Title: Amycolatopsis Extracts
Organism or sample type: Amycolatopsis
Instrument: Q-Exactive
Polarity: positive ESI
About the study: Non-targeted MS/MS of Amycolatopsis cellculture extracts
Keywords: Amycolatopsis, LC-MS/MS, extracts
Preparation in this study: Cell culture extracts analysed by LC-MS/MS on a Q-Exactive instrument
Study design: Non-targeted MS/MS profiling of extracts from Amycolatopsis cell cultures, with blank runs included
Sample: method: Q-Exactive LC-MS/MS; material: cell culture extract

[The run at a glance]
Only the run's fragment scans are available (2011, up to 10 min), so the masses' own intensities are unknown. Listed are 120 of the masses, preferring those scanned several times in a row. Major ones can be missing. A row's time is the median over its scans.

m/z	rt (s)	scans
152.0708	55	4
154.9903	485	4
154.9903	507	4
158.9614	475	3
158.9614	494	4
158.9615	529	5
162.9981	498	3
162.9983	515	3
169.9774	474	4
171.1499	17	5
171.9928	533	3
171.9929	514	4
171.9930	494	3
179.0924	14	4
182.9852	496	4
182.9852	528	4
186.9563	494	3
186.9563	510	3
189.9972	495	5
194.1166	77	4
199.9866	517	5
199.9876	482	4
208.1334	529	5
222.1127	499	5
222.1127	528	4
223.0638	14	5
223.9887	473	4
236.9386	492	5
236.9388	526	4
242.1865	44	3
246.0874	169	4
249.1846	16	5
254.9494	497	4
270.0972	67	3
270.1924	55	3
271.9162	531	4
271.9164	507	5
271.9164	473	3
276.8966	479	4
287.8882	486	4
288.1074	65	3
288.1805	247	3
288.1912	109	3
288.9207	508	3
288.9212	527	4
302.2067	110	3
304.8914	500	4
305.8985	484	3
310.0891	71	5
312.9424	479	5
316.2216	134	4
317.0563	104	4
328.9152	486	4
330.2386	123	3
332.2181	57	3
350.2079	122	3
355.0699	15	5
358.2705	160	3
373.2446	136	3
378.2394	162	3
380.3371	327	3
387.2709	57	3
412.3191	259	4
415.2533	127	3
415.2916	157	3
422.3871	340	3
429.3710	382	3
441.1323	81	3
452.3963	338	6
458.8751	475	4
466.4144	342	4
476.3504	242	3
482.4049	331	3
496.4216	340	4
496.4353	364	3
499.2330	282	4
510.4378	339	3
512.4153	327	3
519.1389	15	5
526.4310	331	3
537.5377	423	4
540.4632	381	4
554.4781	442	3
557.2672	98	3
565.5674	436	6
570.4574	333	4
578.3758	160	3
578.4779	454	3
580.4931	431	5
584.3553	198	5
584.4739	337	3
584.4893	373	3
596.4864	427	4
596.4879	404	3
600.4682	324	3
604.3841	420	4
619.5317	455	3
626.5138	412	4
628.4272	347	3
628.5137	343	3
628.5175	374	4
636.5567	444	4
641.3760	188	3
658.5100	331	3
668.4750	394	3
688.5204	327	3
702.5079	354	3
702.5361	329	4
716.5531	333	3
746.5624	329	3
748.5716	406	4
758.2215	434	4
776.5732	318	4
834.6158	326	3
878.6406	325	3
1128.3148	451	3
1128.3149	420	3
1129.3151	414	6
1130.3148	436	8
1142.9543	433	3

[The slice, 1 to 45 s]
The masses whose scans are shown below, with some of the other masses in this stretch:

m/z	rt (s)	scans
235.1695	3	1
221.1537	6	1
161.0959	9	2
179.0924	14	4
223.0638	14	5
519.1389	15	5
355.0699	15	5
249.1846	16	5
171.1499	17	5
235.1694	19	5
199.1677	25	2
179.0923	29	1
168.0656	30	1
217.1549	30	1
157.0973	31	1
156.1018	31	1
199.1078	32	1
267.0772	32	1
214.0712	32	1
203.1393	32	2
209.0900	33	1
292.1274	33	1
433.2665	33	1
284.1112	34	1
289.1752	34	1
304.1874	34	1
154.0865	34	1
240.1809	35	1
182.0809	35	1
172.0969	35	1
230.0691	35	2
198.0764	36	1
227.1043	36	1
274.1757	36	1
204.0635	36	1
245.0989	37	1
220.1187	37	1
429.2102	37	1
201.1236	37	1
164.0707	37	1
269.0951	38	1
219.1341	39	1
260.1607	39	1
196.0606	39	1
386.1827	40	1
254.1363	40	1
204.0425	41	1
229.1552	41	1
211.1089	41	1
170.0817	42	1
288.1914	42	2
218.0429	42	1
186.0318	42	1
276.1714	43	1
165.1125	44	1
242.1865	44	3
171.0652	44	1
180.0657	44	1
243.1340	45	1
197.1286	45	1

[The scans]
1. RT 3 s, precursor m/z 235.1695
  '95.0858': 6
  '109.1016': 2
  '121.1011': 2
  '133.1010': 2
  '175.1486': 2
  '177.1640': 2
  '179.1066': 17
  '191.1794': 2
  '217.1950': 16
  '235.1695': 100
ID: C15H23O2+; most likely C15H22O2 as [M+H]+. No structure assigned. Confidence 0.96.
Assigned peaks: 95.0858 = C7H11+; 109.1016 = C8H13+; 121.1011 = C9H13+; 133.1010 = C10H13+; 175.1486 = C13H19+ loss of C2H4O2; 177.1640 = C13H21+ loss of C2H2O2; 179.1066 = C11H15O2+ loss of C4H8; 191.1794 = C14H23+ loss of CO2; 235.1695 = precursor
Structure candidates for C15H22O2 [M+H]+, most likely first: 3,5-Ditert-butyl-4-hydroxybenzaldehyde, CC(C)(C)c1cc(C=O)cc(C(C)(C)C)c1O (0.48); 3,5-Di-tert-butylsalicylaldehyde, CC(C)(C)c1cc(C=O)c(O)c(C(C)(C)C)c1 (0.07); not listed (0.45)

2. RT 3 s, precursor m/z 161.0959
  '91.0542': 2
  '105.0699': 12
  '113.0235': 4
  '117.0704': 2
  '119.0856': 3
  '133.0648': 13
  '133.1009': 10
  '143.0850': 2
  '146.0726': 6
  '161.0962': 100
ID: Ion formula C11H13O+; adduct and structure open. Confidence 1.00.
Assigned peaks: 91.0542 = C7H7+ loss of C4H6O; 105.0699 = C8H9+ loss of C3H4O; 117.0704 = C9H9+ loss of C2H4O; 119.0856 = C9H11+ loss of C2H2O; 133.0648 = C9H9O+ loss of C2H4; 133.1009 = C10H13+ loss of CO; 143.0850 = C11H11+ loss of H2O; 146.0726 = C10H10O+•; 161.0962 = precursor

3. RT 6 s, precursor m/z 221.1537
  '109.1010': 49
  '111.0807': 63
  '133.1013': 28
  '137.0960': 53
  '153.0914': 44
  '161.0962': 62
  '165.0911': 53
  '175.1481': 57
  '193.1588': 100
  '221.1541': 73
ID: Ion formula C14H21O2+; adduct and structure open. Confidence 1.00.
Assigned peaks: 109.1010 = C8H13+; 111.0807 = C7H11O+; 133.1013 = C10H13+ loss of C4H8O2; 137.0960 = C9H13O+ loss of C5H8O; 153.0914 = C9H13O2+ loss of C5H8; 161.0962 = C11H13O+ loss of C3H8O; 165.0911 = C10H13O2+ loss of C4H8; 175.1481 = C13H19+ loss of CH2O2; 193.1588 = C13H21O+ loss of CO; 221.1541 = precursor

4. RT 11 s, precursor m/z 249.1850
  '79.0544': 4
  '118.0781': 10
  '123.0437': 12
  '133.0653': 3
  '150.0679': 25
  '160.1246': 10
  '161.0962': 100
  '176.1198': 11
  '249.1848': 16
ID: Ion formula C16H25O2+; adduct and structure open. Confidence 0.96.
Assigned peaks: 79.0544 = C6H7+; 118.0781 = C9H10+•; 123.0437 = C7H7O2+; 150.0679 = C9H10O2+•; 160.1246 = C12H16+•; 161.0962 = C11H13O+ loss of C5H12O; 176.1198 = C12H16O+•; 249.1848 = precursor

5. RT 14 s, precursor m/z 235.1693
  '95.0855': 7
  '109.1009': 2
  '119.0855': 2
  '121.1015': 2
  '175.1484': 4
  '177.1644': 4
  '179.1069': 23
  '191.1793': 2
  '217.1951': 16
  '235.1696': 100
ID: C15H23O2+; most likely C15H22O2 as [M+H]+. No structure assigned. Confidence 0.94.
Assigned peaks: 95.0855 = C7H11+; 109.1009 = C8H13+; 119.0855 = C9H11+; 121.1015 = C9H13+; 175.1484 = C13H19+ loss of C2H4O2; 177.1644 = C13H21+ loss of C2H2O2; 179.1069 = C11H15O2+ loss of C4H8; 191.1793 = C14H23+ loss of CO2; 235.1696 = precursor

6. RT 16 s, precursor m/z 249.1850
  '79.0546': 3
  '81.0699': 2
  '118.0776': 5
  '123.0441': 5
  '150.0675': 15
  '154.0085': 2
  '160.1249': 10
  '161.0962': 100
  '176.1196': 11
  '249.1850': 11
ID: Ion formula C16H25O2+; adduct and structure open. Confidence 0.96.
Assigned peaks: 123.0441 = C7H7O2+; 150.0675 = C9H10O2+•; 160.1249 = C12H16+•; 161.0962 = C11H13O+ loss of C5H12O; 176.1196 = C12H16O+•; 249.1850 = precursor

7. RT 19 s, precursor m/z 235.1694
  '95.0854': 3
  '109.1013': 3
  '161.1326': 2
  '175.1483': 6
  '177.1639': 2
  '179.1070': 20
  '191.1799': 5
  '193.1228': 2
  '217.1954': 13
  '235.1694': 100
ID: C15H23O2+; most likely C15H22O2 as [M+H]+. No structure assigned. Confidence 0.91.
Assigned peaks: 95.0854 = C7H11+; 109.1013 = C8H13+; 161.1326 = C12H17+ loss of C3H6O2; 175.1483 = C13H19+ loss of C2H4O2; 177.1639 = C13H21+ loss of C2H2O2; 179.1070 = C11H15O2+ loss of C4H8; 191.1799 = C14H23+ loss of CO2; 193.1228 = C12H17O2+ loss of C3H6
Structure candidates for C15H22O2 [M+H]+, most likely first: 3,5-Ditert-butyl-4-hydroxybenzaldehyde, CC(C)(C)c1cc(C=O)cc(C(C)(C)C)c1O (0.48); 3,5-Di-tert-butylsalicylaldehyde, CC(C)(C)c1cc(C=O)c(O)c(C(C)(C)C)c1 (0.05); not listed (0.47)

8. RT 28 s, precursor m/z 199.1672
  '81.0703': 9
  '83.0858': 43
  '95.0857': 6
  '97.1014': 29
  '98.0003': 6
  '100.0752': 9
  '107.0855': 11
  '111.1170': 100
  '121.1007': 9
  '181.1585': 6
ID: No confident formula. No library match.

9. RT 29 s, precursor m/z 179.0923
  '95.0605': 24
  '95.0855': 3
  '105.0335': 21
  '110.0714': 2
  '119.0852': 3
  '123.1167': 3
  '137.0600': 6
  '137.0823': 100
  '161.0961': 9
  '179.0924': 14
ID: C8H11N4O+; most likely C8H10N4O as [M+H]+. No structure assigned. Confidence 0.87.
Assigned peaks: 95.0605 = C5H7N2+ loss of C3H4N2O; 137.0823 = C6H9N4+ loss of C2H2O; 179.0924 = precursor

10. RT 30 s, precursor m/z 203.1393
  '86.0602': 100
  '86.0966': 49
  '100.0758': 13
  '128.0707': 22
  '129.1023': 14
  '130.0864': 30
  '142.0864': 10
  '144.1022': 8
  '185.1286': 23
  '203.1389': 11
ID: Ion formula C9H19N2O3+; adduct and structure open. Confidence 0.99.
Assigned peaks: 86.0602 = C4H8NO+; 86.0966 = C5H12N+; 100.0758 = C5H10NO+; 128.0707 = C6H10NO2+ loss of C3H9NO; 129.1023 = C6H13N2O+ loss of C3H6O2; 130.0864 = C6H12NO2+ loss of C3H7NO; 142.0864 = C7H12NO2+ loss of C2H7NO; 144.1022 = C7H14NO2+ loss of C2H5NO; 185.1286 = C9H17N2O2+ loss of H2O; 203.1389 = precursor

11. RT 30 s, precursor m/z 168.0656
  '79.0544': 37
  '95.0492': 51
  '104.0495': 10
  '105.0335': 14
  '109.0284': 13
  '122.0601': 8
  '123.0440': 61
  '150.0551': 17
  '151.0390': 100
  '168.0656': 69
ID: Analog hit: Norepinephrine | NCC(O)c1ccc(O)c(O)c1 | [M+H-H2O]+ | delta +15.9949 | +O. Ion formula C8H10NO3+. Likely change: an extra oxygen (hydroxylated or oxidized form). Treat the relationship as a lead only.
Assigned peaks: 79.0544 = C6H7+ loss of C2H3NO3; 95.0492 = C6H7O+ loss of C2H3NO2; 105.0335 = C7H5O+ loss of CH5NO2; 109.0284 = C6H5O2+ loss of C2H5NO; 122.0601 = C7H8NO+ loss of CH2O2; 123.0440 = C7H7O2+ loss of CH3NO; 150.0551 = C8H8NO2+ loss of H2O; 151.0390 = C8H7O3+ loss of NH3; 168.0656 = precursor

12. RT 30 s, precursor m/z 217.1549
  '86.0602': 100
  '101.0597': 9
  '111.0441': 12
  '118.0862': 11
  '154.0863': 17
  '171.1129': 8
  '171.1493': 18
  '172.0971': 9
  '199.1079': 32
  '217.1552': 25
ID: C10H21N2O3+; most likely C10H20N2O3 as [M+H]+. No structure assigned. Confidence 0.94.
Assigned peaks: 86.0602 = C4H8NO+; 101.0597 = C5H9O2+; 111.0441 = C6H7O2+; 118.0862 = C5H12NO2+ loss of C5H9NO; 154.0863 = C8H12NO2+; 171.1129 = C8H15N2O2+ loss of C2H6O; 171.1493 = C9H19N2O+ loss of CH2O2; 172.0971 = C8H14NO3+ loss of C2H7N; 217.1552 = precursor

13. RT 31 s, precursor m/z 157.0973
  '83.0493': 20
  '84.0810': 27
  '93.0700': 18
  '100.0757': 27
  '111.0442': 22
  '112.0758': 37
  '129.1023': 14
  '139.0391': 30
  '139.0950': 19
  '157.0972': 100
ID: C7H13N2O2+; most likely C7H12N2O2 as [M+H]+. No structure assigned. Confidence 0.93.
Assigned peaks: 83.0493 = C5H7O+ loss of C2H6N2O; 84.0810 = C5H10N+ loss of C2H3NO2; 100.0757 = C5H10NO+ loss of C2H3NO; 111.0442 = C6H7O2+ loss of CH6N2; 112.0758 = C6H10NO+ loss of CH3NO; 129.1023 = C6H13N2O+ loss of CO; 157.0972 = precursor

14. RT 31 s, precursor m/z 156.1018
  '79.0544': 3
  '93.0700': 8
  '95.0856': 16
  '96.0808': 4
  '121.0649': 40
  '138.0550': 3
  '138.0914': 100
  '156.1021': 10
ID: Ion formula C8H14NO2+; adduct and structure open. Confidence 0.99.
Assigned peaks: 93.0700 = C7H9+ loss of CH5NO2; 95.0856 = C7H11+ loss of CH3NO2; 121.0649 = C8H9O+ loss of H2O + NH3; 138.0914 = C8H12NO+ loss of H2O; 156.1021 = precursor

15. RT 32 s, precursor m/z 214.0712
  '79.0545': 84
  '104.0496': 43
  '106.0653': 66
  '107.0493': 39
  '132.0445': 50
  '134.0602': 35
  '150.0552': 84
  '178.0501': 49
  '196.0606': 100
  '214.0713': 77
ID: Ion formula C9H12NO5+; adduct and structure open. Confidence 1.00.
Assigned peaks: 79.0545 = C6H7+; 104.0496 = C7H6N+; 106.0653 = C7H8N+; 107.0493 = C7H7O+; 132.0445 = C8H6NO+; 134.0602 = C8H8NO+ loss of CH4O4; 150.0552 = C8H8NO2+ loss of CH2O2 + H2O; 178.0501 = C9H8NO3+ loss of 2 H2O; 196.0606 = C9H10NO4+ loss of H2O; 214.0713 = precursor

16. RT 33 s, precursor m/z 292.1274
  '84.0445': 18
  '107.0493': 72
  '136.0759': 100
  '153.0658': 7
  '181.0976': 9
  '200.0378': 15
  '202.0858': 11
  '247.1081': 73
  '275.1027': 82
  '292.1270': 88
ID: Small ions: 136.0759 C8H10NO+, 107.0493 C7H7O+, 84.0445 C4H6NO+. Often a marker: 136.0759 (tyrosine immonium), 84.0445 (glutamate or glutamine fragment); isomers are possible. No confident formula. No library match.

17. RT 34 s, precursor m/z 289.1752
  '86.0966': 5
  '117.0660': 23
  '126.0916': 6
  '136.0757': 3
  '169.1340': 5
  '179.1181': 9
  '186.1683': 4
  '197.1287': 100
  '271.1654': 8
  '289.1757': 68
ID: Best formula C13H24N2O5 as [M+H]+; not identified further.
Assigned peaks: 86.0966 = C5H12N+; 117.0660 = C4H9N2O2+; 126.0916 = C7H12NO+; 169.1340 = C9H17N2O+; 179.1181 = C10H15N2O+; 197.1287 = C10H17N2O2+ loss of C3H8O3; 271.1654 = C13H23N2O4+ loss of H2O; 289.1757 = precursor

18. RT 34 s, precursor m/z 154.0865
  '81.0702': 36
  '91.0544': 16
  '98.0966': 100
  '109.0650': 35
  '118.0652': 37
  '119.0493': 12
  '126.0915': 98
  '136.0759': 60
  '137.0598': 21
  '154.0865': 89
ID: Best ion formula, uncertain: C8H12NO2+. Confidence 0.88.
Assigned peaks: 81.0702 = C6H9+ loss of C2H3NO2; 91.0544 = C7H7+ loss of CH5NO2; 98.0966 = C6H12N+ loss of C2O2; 109.0650 = C7H9O+ loss of CH3NO; 118.0652 = C8H8N+ loss of 2 H2O; 119.0493 = C8H7O+ loss of H2O + NH3; 126.0915 = C7H12NO+ loss of CO; 136.0759 = C8H10NO+ loss of H2O; 137.0598 = C8H9O2+ loss of NH3; 154.0865 = precursor

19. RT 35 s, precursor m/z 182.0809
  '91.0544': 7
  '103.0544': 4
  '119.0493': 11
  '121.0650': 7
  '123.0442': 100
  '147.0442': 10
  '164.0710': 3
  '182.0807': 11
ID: Ion formula C9H12NO3+; adduct and structure open. Confidence 0.99.
Assigned peaks: 91.0544 = C7H7+ loss of C2H5NO3; 119.0493 = C8H7O+ loss of CH5NO2; 121.0650 = C8H9O+ loss of CH3NO2; 123.0442 = C7H7O2+ loss of C2H5NO; 147.0442 = C9H7O2+ loss of H2O + NH3; 182.0807 = precursor

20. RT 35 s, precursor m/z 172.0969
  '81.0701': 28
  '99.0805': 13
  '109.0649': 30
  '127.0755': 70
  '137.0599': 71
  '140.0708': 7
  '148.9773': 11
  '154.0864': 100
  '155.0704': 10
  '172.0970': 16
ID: Ion formula C8H14NO3+; adduct and structure open. Confidence 1.00.
Assigned peaks: 81.0701 = C6H9+ loss of C2H5NO3; 99.0805 = C6H11O+ loss of C2H3NO2; 109.0649 = C7H9O+ loss of CH5NO2; 127.0755 = C7H11O2+ loss of CH3NO; 137.0599 = C8H9O2+ loss of H2O + NH3; 154.0864 = C8H12NO2+ loss of H2O; 155.0704 = C8H11O3+ loss of NH3; 172.0970 = precursor

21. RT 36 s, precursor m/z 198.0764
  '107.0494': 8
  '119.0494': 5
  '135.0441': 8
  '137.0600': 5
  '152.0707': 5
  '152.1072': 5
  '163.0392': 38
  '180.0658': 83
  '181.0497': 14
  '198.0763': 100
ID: Ion formula C9H12NO4+; adduct and structure open. Confidence 1.00.
Assigned peaks: 107.0494 = C7H7O+ loss of C2H5NO3; 119.0494 = C8H7O+ loss of CH5NO3; 135.0441 = C8H7O2+ loss of CH5NO2; 137.0600 = C8H9O2+ loss of CH3NO2; 152.0707 = C8H10NO2+ loss of CH2O2; 163.0392 = C9H7O3+ loss of H2O + NH3; 180.0658 = C9H10NO3+ loss of H2O; 181.0497 = C9H9O4+ loss of NH3; 198.0763 = precursor

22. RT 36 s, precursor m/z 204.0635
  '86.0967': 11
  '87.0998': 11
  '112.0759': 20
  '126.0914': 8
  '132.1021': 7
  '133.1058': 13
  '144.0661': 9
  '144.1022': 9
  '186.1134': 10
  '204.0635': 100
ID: Ion formula C9H11NNaO3+; adduct and structure open. This ion alone may not settle the call.

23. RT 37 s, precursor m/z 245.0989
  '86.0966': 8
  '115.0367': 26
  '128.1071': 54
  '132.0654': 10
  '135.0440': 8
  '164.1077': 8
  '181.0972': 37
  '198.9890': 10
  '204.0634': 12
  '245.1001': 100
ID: No confident formula. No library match.

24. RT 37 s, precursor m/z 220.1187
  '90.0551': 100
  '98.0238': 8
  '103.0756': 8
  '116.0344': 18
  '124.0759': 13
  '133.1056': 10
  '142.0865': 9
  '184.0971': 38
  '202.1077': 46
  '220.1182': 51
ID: Putatively pantothenic acid (C9H17NO5, [M+H]+): CC(C)(CO)C(O)C(=O)NCCC(=O)O.
Assigned peaks: 90.0551 = C3H8NO2+; 98.0238 = C4H4NO2+; 103.0756 = C5H11O2+; 116.0344 = C4H6NO3+; 124.0759 = C7H10NO+; 142.0865 = C7H12NO2+ loss of C2H6O3; 184.0971 = C9H14NO3+ loss of 2 H2O; 202.1077 = C9H16NO4+ loss of H2O; 220.1182 = precursor

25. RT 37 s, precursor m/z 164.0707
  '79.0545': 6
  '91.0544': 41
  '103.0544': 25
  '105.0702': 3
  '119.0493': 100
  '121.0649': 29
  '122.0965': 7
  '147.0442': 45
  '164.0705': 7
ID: Ion formula C9H10NO2+; adduct and structure open. This ion alone may not settle the call. Confidence 0.97.
Assigned peaks: 79.0545 = C6H7+ loss of C3H3NO2; 91.0544 = C7H7+ loss of C2H3NO2; 103.0544 = C8H7+ loss of CH3NO2; 119.0493 = C8H7O+ loss of CH3NO; 121.0649 = C8H9O+ loss of HNCO; 147.0442 = C9H7O2+ loss of NH3; 164.0705 = precursor

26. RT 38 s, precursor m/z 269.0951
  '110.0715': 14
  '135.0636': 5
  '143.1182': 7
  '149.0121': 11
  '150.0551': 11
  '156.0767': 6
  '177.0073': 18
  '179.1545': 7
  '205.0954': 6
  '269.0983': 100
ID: Small ions: 143.1182 C7H15N2O+. No confident formula. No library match.

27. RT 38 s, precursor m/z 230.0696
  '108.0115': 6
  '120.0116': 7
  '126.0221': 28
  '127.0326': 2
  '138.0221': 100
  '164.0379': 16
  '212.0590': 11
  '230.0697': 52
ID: Putatively TES (C6H15NO6S, [M+H]+): O=S(=O)(O)CCNC(CO)(CO)CO.
Assigned peaks: 108.0115 = C2H6NO2S+; 120.0116 = C3H6NO2S+; 126.0221 = C2H8NO3S+; 138.0221 = C3H8NO3S+ loss of C3H8O3; 164.0379 = C5H10NO3S+; 212.0590 = C6H14NO5S+ loss of H2O; 230.0697 = precursor

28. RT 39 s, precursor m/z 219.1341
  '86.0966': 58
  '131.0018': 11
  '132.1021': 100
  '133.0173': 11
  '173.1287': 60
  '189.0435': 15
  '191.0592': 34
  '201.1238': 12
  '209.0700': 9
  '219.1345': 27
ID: Ion formula C9H19N2O4+; adduct and structure open. This ion alone may not settle the call. Confidence 0.94.
Assigned peaks: 86.0966 = C5H12N+; 132.1021 = C6H14NO2+ loss of C3H5NO2; 173.1287 = C8H17N2O2+ loss of CH2O2; 201.1238 = C9H17N2O3+ loss of H2O; 219.1345 = precursor

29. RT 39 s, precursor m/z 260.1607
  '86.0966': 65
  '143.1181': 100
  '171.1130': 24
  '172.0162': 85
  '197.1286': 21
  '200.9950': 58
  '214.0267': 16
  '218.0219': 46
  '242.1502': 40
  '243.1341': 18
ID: C11H22N3O4+; most likely C11H21N3O4 as [M+H]+. No structure assigned. Confidence 0.80.
Assigned peaks: 86.0966 = C5H12N+; 143.1181 = C7H15N2O+; 171.1130 = C8H15N2O2+ loss of C3H7NO2; 197.1286 = C10H17N2O2+ loss of CH5NO2; 242.1502 = C11H20N3O3+ loss of H2O; 243.1341 = C11H19N2O4+ loss of NH3

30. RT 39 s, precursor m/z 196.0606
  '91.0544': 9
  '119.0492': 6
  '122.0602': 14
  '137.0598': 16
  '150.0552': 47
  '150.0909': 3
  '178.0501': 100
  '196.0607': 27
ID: Tentatively 2-Hydroxy-7-methoxy-2H-1,4-benzoxazin-3(4H)-one, COc1ccc2c(c1)OC(O)C(=O)N2 (C9H9NO4, [M+H]+). Confidence 0.53.
Assigned peaks: 91.0544 = C7H7+; 119.0492 = C8H7O+ loss of CH3NO3; 122.0602 = C7H8NO+ loss of C2H2O3; 137.0598 = C8H9O2+ loss of CHNO2; 150.0552 = C8H8NO2+ loss of CH2O2; 178.0501 = C9H8NO3+ loss of H2O; 196.0607 = precursor
Structure candidates for C9H9NO4 [M+H]+, most likely first: 2-Hydroxy-7-methoxy-2H-1,4-benzoxazin-3(4H)-one, COc1ccc2c(c1)OC(O)C(=O)N2 (0.53); not listed (0.47)

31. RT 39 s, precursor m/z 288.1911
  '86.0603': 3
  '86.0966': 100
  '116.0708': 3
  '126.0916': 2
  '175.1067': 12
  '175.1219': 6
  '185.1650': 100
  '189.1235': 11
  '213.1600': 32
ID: C13H26N3O4+; most likely C13H25N3O4 as [M+H]+. No structure assigned. Confidence 1.00.
Assigned peaks: 86.0966 = C5H12N+; 185.1650 = C10H21N2O+; 189.1235 = C8H17N2O3+ loss of C5H9NO; 213.1600 = C11H21N2O2+ loss of C2H5NO2

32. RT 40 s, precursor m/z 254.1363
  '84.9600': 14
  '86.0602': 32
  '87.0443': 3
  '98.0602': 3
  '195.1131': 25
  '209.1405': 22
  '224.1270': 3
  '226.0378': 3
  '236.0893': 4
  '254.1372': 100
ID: Best ion formula, uncertain: C11H21NNaO4+. This ion alone may not settle the call.

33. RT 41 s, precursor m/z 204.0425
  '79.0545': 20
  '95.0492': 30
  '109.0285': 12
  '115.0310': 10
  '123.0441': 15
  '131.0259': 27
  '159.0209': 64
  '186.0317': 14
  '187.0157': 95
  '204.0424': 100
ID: Ion formula C8H11ClNO3+; adduct and structure open. Confidence 0.99.
Assigned peaks: 79.0545 = C6H7+; 95.0492 = C6H7O+; 109.0285 = C6H5O2+ loss of C2H6ClNO; 115.0310 = C6H8Cl+ loss of C2H3NO3; 123.0441 = C7H7O2+ loss of CH4ClNO; 131.0259 = C6H8ClO+ loss of C2H3NO2; 159.0209 = C7H8ClO2+ loss of CH3NO; 186.0317 = C8H9ClNO2+ loss of H2O; 187.0157 = C8H8ClO3+ loss of NH3; 204.0424 = precursor

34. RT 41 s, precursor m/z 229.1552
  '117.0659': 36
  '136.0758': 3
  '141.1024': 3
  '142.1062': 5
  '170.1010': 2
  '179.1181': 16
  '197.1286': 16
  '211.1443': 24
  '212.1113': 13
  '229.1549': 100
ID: Best ion formula, uncertain: C11H21N2O3+. Confidence 0.60.
Assigned peaks: 117.0659 = C4H9N2O2+; 136.0758 = C8H10NO+; 141.1024 = C7H13N2O+ loss of C4H8O2; 179.1181 = C10H15N2O+; 197.1286 = C10H17N2O2+ loss of CH4O; 211.1443 = C11H19N2O2+ loss of H2O; 229.1549 = precursor

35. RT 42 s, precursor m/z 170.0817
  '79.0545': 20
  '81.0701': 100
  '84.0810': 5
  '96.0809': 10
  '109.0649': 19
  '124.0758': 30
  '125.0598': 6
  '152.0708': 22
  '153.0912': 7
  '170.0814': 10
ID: Ion formula C8H12NO3+; adduct and structure open. Confidence 0.98.
Assigned peaks: 79.0545 = C6H7+ loss of C2H5NO3; 81.0701 = C6H9+ loss of C2H3NO3; 84.0810 = C5H10N+ loss of C3H2O3; 96.0809 = C6H10N+ loss of C2H2O3; 109.0649 = C7H9O+ loss of CH3NO2; 124.0758 = C7H10NO+ loss of CH2O2; 125.0598 = C7H9O2+ loss of CH3NO; 152.0708 = C8H10NO2+ loss of H2O; 170.0814 = precursor

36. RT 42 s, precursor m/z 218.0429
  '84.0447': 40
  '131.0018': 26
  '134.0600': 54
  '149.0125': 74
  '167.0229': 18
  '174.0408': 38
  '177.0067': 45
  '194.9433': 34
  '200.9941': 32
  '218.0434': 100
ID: Appears at about the same time as scan 30, and together they fit one molecule, C9H9NO4, as [M+H]+ there and [M+Na]+ here. That would make the ion C9H9NNaO4+.

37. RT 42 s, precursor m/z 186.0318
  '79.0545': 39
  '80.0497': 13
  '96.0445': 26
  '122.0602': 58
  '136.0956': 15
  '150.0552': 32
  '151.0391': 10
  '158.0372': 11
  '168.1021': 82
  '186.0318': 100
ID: C8H9ClNO2+; most likely C8H8ClNO2 as [M+H]+. No structure assigned. Confidence 0.76.
Assigned peaks: 79.0545 = C6H7+; 80.0497 = C5H6N+; 96.0445 = C5H6NO+ loss of C3H3ClO; 122.0602 = C7H8NO+ loss of CHClO; 150.0552 = C8H8NO2+ loss of HCl; 158.0372 = C7H9ClNO+ loss of CO; 186.0318 = precursor

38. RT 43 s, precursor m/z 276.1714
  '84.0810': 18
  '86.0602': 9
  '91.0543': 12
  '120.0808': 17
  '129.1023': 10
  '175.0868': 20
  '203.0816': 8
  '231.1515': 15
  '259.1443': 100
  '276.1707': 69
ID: Ion formula C15H22N3O2+; adduct and structure open. Confidence 1.00.
Assigned peaks: 84.0810 = C5H10N+; 86.0602 = C4H8NO+; 91.0543 = C7H7+; 120.0808 = C8H10N+; 129.1023 = C6H13N2O+; 175.0868 = C10H11N2O+; 203.0816 = C11H11N2O2+ loss of C4H11N; 259.1443 = C15H19N2O2+ loss of NH3; 276.1707 = precursor
Structure candidates for C15H21N3O2 [M+H]+, most likely first: 3-(4-aminobutyl)-6-benzylpiperazine-2,5-dione, NCCCCC1NC(=O)C(Cc2ccccc2)NC1=O (0.41); not listed (0.59)

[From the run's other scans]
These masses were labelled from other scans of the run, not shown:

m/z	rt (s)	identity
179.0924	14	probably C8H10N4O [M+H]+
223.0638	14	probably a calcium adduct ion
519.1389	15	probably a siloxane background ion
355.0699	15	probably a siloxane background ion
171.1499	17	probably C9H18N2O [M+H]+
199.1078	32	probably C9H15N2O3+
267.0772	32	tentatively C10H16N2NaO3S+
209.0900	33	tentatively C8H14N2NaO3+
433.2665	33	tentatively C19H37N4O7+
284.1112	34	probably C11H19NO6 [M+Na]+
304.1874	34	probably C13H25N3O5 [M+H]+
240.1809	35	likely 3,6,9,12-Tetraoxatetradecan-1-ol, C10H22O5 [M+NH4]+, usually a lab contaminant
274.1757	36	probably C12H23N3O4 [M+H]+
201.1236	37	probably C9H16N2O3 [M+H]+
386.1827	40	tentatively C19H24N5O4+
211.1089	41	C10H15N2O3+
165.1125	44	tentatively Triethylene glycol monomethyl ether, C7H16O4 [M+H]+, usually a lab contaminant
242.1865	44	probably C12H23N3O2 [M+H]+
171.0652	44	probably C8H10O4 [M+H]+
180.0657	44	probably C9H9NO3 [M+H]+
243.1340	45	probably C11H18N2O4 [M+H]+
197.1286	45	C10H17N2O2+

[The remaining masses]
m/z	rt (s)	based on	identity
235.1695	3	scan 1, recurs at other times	probably C15H22O2 [M+H]+ (perhaps background, or a peak's tail)
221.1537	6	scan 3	C14H21O2+
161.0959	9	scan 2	C11H13O+
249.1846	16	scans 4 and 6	C16H25O2+
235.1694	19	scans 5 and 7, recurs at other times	probably C15H22O2 [M+H]+ (perhaps background, or a peak's tail)
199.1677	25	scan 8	not assigned
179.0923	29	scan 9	probably C8H10N4O [M+H]+
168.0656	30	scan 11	C8H10NO3+
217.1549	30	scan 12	probably C10H20N2O3 [M+H]+
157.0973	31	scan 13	probably C7H12N2O2 [M+H]+
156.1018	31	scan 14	C8H14NO2+
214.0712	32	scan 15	C9H12NO5+
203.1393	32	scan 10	C9H19N2O3+
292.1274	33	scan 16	not assigned
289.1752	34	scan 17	probably C13H24N2O5 [M+H]+
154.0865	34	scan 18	tentatively C8H12NO2+
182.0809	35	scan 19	C9H12NO3+
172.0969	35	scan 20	C8H14NO3+
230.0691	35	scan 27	putatively TES, C6H15NO6S [M+H]+, usually a lab contaminant
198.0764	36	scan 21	C9H12NO4+
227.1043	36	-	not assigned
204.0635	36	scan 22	probably C9H11NNaO3+
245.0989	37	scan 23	not assigned
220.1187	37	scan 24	putatively pantothenic acid, C9H17NO5 [M+H]+
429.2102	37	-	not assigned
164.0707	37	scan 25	probably C9H10NO2+
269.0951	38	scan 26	not assigned
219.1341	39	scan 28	probably C9H19N2O4+
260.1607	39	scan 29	probably C11H21N3O4 [M+H]+
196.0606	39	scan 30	tentatively 2-Hydroxy-7-methoxy-2H-1,4-benzoxazin-3(4H)-one, C9H9NO4 [M+H]+
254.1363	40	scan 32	tentatively C11H21NNaO4+
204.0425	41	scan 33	C8H11ClNO3+
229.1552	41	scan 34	tentatively C11H21N2O3+
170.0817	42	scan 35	C8H12NO3+
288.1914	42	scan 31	probably C13H25N3O4 [M+H]+
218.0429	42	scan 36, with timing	probably [M+Na]+ of the molecule that gives 196.0606 (C9H9NO4)
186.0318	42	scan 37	probably C8H8ClNO2 [M+H]+
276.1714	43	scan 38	C15H22N3O2+

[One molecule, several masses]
- At 39 s, 2 masses probably come from one molecule, tentatively 2-Hydroxy-7-methoxy-2H-1,4-benzoxazin-3(4H)-one (C9H9NO4): 196.0606 [M+H]+ and 218.0429 [M+Na]+.